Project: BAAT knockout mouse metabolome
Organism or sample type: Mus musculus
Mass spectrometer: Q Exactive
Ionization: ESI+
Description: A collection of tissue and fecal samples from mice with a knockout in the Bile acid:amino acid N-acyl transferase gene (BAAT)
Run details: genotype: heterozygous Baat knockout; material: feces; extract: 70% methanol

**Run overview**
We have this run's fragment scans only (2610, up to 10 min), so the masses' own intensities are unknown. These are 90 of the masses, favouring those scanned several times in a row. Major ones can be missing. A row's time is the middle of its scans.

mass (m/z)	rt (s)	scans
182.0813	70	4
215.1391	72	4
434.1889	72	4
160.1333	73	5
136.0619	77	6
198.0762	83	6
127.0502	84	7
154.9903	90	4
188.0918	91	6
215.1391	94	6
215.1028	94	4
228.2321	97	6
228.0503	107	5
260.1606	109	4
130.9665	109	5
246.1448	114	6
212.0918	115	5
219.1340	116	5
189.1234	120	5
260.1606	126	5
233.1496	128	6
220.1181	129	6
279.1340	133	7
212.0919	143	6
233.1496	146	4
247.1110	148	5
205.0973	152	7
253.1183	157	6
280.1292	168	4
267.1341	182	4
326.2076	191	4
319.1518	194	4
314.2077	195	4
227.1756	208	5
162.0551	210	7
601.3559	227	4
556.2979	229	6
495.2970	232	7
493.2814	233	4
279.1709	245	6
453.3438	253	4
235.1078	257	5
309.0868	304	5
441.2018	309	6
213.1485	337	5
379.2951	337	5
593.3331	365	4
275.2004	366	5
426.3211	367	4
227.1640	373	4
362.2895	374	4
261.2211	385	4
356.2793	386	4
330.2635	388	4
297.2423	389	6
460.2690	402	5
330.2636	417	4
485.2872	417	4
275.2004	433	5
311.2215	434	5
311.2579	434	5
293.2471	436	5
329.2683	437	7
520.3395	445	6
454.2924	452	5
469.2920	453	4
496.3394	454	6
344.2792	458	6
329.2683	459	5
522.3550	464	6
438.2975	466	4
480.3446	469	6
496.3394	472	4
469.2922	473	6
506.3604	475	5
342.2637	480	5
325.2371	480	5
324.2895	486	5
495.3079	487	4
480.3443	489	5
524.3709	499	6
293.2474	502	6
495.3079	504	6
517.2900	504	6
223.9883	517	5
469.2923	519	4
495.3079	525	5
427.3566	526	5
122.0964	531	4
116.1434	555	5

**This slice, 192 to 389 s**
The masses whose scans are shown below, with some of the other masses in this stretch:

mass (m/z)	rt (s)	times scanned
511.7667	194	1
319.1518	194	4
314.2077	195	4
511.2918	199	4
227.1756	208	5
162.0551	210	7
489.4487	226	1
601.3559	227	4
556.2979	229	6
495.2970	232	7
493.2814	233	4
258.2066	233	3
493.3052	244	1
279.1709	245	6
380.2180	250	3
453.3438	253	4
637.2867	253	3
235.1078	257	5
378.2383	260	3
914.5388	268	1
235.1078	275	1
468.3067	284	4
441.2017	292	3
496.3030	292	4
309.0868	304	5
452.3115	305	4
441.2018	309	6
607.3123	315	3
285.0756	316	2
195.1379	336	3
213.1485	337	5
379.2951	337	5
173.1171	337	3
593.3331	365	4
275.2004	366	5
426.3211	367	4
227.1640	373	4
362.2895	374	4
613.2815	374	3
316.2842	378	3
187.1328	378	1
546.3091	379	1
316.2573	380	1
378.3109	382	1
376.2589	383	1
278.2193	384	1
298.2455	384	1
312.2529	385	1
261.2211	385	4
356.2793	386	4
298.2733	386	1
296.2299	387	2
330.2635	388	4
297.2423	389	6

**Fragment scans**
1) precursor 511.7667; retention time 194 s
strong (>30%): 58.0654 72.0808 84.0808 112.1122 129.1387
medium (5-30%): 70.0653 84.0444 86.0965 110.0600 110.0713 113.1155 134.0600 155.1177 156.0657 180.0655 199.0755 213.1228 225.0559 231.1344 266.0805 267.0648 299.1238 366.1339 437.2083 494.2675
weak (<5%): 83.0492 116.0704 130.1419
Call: Low-mass fragments fit 129.1387 C7H17N2+, 112.1122 C7H14N+, 84.0808 C5H10N+, 72.0808 C4H10N+, 58.0654 C3H8N+. Often a marker: 84.0808 (lysine or pipecolate immonium); isomers are possible.

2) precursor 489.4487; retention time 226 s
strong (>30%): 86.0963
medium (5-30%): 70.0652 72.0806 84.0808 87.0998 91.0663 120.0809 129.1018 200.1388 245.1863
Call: Low-mass fragments fit 120.0809 C8H10N+, 86.0963 C5H12N+, 84.0808 C5H10N+, 72.0806 C4H10N+, 70.0652 C4H8N+. Often a marker: 86.0963 (leucine or isoleucine immonium), 84.0808 (lysine or pipecolate immonium), 70.0652 (proline immonium); isomers are possible.

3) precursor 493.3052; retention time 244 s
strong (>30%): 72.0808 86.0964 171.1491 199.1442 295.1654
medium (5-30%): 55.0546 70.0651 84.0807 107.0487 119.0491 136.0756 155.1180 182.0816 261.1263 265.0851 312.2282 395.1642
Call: Low-mass fragments fit 171.1491 C9H19N2O+, 155.1180 C8H15N2O+, 107.0487 C7H7O+, 86.0964 C5H12N+, 72.0808 C4H10N+. Often a marker: 86.0964 (leucine or isoleucine immonium); isomers are possible. Formula candidates: C30H41N2O4+, score 0.35.

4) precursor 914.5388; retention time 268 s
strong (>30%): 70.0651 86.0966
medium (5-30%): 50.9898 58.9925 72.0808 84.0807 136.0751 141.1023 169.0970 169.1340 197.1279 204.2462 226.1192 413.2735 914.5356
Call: Low-mass fragments fit 169.0970 C8H13N2O2+, 141.1023 C7H13N2O+, 86.0966 C5H12N+, 72.0808 C4H10N+, 70.0651 C4H8N+. Often a marker: 86.0966 (leucine or isoleucine immonium), 70.0651 (proline immonium); isomers are possible.

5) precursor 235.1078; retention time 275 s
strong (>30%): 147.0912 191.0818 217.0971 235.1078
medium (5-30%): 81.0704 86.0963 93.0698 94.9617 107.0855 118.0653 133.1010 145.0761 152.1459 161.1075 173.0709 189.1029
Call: Losses from the precursor: H2O to 217.0971, CH2O2 to 189.1029, C2H2O3 to 161.1075. Peaks explained: 217.0971 C12H13N2O2+, 191.0818 C10H11N2O2+, 173.0709 C10H9N2O+, 147.0912 C9H11N2+. Tentatively 4-(2-hydroxyethyl)-6,7-dimethyl-1H-quinoxaline-2,3-dione, Cc1cc2[nH]c(=O)c(=O)n(CCO)c2cc1C (C12H14N2O3, [M+H]+).
Possible structures for C12H14N2O3 [M+H]+ (probability): 4-(2-hydroxyethyl)-6,7-dimethyl-1H-quinoxaline-2,3-dione, Cc1cc2[nH]c(=O)c(=O)n(CCO)c2cc1C: 0.58; none of these: 0.42

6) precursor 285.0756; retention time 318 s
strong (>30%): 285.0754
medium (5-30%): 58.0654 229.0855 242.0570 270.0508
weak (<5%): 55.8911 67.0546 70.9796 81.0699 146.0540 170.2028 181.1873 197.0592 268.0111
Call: Assigned ions: 229.0855 C14H13O3+, 197.0592 C13H9O2+, 67.0546 C5H7+. C16H13O5+; most likely C16H12O5 as [M+H]+. No structure assigned.

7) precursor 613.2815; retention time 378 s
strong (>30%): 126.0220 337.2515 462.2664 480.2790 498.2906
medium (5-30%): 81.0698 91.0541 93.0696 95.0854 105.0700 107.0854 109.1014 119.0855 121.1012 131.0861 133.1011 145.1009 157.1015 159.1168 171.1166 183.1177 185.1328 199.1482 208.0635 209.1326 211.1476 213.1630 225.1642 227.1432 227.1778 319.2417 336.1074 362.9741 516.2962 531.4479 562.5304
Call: Fragment formulas: 498.2906 C23H48NO6S2+, 480.2790 C22H42NO10+, 227.1432 C16H19O+, 208.0635 C7H14NO4S+, 126.0220 C2H8NO3S+, 119.0855 C9H11+. The ion is C26H49N2O10S2+. Likely class: Steroids and steroid derivatives.

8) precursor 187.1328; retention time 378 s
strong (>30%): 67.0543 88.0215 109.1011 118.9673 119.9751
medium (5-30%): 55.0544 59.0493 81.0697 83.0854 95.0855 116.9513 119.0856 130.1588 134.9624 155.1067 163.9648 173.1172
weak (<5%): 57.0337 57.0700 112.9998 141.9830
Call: Fragments: 109.1011 C8H13+, 67.0543 C5H7+. C10H19O3+; most likely C10H18O3 as [M+H]+. No structure assigned.
Possible structures for C10H18O3 [M+H]+ (probability): Methyl 9-oxononanoate, COC(=O)CCCCCCCC=O: 0.06; methyl 2-formyloctanoate, CCCCCCC(C=O)C(=O)OC: 0.04; none of these: 0.90

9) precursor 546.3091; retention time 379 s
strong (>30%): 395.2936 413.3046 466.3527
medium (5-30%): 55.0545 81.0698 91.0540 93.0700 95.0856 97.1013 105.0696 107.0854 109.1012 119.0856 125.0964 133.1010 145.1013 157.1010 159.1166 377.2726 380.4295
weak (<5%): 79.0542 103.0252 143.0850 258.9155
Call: Losses from the precursor: SO3 to 466.3527. Peaks explained: 466.3527 C27H48NO5+, 145.1013 C11H13+, 97.1013 C7H13+. The ion is C27H48NO8S+.

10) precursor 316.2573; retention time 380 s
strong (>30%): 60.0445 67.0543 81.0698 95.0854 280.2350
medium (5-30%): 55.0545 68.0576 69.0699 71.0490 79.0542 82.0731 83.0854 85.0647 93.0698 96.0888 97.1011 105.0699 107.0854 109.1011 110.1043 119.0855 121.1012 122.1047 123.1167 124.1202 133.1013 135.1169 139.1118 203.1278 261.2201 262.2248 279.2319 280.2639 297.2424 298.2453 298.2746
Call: Losses from the precursor: 3 H2O to 262.2248. The ion is C18H35O4+. Likely class: Fatty Acyls. The selected precursor is its M+1 isotope peak.

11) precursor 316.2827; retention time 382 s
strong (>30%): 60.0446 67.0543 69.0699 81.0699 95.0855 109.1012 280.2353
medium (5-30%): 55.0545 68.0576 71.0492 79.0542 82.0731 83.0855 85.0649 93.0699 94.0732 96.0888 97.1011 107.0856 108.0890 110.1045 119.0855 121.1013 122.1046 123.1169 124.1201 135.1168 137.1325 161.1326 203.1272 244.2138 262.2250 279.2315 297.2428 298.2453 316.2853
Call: Low-mass fragments fit 109.1012 C8H13+, 95.0855 C7H11+, 81.0699 C6H9+, 67.0543 C5H7+, 60.0446 C2H6NO+.

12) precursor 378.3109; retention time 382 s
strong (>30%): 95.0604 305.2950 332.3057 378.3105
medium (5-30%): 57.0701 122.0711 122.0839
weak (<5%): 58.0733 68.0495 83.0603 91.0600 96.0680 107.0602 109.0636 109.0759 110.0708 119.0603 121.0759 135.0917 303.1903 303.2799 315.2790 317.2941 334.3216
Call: Losses from the precursor: CO2 to 334.3216, CH2O2 to 332.3057. The ion is C22H40N3O2+. Likely class: Carboxylic acids and derivatives. A better scan would help confirm this.
Possible structures for C22H39N3O2 [M+H]+ (probability): CCCCCCC=CCCCCCCCCNC(Cc1cnc[nH]1)C(=O)O (in silico): 0.06; CCCCCCCCCCCCCCCC1NC(C(=O)O)Cc2[nH]cnc21 (in silico): 0.05; none of these: 0.89

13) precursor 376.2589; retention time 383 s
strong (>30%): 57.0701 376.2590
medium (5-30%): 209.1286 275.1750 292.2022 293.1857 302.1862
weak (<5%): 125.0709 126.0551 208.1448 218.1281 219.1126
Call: Fragments: 302.1862 C17H24N3O2+, 57.0701 C4H9+. Likely CC(C)(C)C(=O)Nc1cc(NC(=O)C(C)(C)C)cc(NC(=O)C(C)(C)C)c1 (C21H33N3O3, [M+H]+). Likely class: Benzene and substituted derivatives.
Possible structures for C21H33N3O3 [M+H]+ (probability): CC(C)(C)C(=O)Nc1cc(NC(=O)C(C)(C)C)cc(NC(=O)C(C)(C)C)c1: 0.75; none of these: 0.25

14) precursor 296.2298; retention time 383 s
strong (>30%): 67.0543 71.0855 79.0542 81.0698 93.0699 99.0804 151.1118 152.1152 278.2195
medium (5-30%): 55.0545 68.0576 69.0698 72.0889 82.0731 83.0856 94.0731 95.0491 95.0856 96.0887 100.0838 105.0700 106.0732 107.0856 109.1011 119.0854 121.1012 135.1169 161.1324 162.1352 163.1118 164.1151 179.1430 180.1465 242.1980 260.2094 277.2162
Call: Losses from the precursor: H2O to 278.2195, 2 H2O to 260.2094, 3 H2O to 242.1980. The ion is C18H31O3+. The selected precursor is its M+1 isotope peak.

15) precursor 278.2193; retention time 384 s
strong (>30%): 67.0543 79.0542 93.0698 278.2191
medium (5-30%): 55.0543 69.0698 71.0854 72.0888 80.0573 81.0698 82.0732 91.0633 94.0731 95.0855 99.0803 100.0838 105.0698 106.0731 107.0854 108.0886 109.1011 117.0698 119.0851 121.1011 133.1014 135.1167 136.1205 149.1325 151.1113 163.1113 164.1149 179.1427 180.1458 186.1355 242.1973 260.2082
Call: Losses from the precursor: H2O to 260.2082, 2 H2O to 242.1973. The ion is C18H29O2+. Likely class: Fatty Acyls. The selected precursor is its M+1 isotope peak.

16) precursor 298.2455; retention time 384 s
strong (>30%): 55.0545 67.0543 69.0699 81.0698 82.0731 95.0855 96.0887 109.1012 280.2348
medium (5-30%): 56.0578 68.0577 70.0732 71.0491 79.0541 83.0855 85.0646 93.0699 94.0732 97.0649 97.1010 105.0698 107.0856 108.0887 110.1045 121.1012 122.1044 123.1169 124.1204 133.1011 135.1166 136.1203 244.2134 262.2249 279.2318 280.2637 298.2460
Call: Losses from the precursor: H2O to 280.2348, 2 H2O to 262.2249. Tentatively the lipid FA 18:2;O (C18H32O3, [M+H]+). The selected precursor is its M+1 isotope peak.

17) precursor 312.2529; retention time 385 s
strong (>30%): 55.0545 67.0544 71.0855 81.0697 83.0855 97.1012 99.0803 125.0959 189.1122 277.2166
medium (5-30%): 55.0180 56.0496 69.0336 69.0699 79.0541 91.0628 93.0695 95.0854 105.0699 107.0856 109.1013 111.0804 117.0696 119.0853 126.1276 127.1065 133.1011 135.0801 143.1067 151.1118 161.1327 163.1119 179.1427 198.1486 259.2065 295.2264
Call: Losses from the precursor: NH3 to 295.2264, H2O + NH3 to 277.2166. Ion formula probably C18H34NO3+. Another ion of the same compound would help confirm this.

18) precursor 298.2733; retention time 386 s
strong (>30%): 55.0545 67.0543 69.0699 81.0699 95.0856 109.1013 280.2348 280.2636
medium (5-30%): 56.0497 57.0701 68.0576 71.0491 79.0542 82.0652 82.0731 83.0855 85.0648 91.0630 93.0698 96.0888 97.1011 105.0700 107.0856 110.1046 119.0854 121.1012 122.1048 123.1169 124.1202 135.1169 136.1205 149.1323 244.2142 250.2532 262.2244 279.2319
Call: Losses from the precursor: H2O to 280.2636. Fragment formulas: 280.2636 C18H34NO+, 81.0699 C6H9+. The ion is C18H36NO2+.

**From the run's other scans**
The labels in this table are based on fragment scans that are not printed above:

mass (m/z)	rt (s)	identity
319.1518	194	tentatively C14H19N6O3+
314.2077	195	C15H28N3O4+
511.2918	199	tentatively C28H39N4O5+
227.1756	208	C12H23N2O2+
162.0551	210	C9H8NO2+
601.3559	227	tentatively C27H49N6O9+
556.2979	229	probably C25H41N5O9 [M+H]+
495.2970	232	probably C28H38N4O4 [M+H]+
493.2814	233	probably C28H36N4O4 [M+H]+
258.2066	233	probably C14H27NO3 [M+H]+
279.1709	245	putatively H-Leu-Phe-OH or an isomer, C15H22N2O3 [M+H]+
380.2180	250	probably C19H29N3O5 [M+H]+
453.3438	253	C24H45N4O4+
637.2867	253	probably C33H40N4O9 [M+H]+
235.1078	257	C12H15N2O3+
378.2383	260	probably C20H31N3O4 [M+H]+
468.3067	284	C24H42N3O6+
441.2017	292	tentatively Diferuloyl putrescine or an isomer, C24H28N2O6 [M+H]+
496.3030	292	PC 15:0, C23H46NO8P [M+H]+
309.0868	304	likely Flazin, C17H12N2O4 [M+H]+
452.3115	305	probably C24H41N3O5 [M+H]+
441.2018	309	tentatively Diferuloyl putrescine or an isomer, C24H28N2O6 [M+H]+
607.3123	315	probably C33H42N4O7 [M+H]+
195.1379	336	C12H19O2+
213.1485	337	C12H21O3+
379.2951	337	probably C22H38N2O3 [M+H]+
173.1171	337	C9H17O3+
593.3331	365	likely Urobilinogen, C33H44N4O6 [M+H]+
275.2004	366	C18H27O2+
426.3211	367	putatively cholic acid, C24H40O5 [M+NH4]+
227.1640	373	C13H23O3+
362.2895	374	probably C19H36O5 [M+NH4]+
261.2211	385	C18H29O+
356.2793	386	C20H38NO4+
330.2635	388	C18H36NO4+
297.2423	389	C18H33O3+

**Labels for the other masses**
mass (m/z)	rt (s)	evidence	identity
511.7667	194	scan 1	unlabelled
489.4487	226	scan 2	unlabelled
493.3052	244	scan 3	unlabelled
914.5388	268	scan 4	unlabelled
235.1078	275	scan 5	tentatively 4-(2-hydroxyethyl)-6,7-dimethyl-1H-quinoxaline-2,3-dione, C12H14N2O3 [M+H]+
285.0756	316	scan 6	probably C16H12O5 [M+H]+
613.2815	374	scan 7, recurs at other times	C26H49N2O10S2+ (perhaps background, or a peak's tail)
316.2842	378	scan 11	unlabelled
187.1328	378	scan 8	probably C10H18O3 [M+H]+
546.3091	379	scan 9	probably C27H48NO8S+
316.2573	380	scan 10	perhaps an isotope peak of C18H35O4+
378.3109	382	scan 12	probably C22H40N3O2+
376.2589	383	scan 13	likely CC(C)(C)C(=O)Nc1cc(NC(=O)C(C)(C)C)cc(NC(=O)C(C)(C)C)c1, C21H33N3O3 [M+H]+, usually a lab contaminant
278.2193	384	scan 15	perhaps an isotope peak of C18H29O2+
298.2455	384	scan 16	perhaps an isotope peak of C18H33O3+
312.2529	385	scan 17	tentatively C18H34NO3+
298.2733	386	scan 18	C18H36NO2+
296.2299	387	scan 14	perhaps an isotope peak of C18H31O3+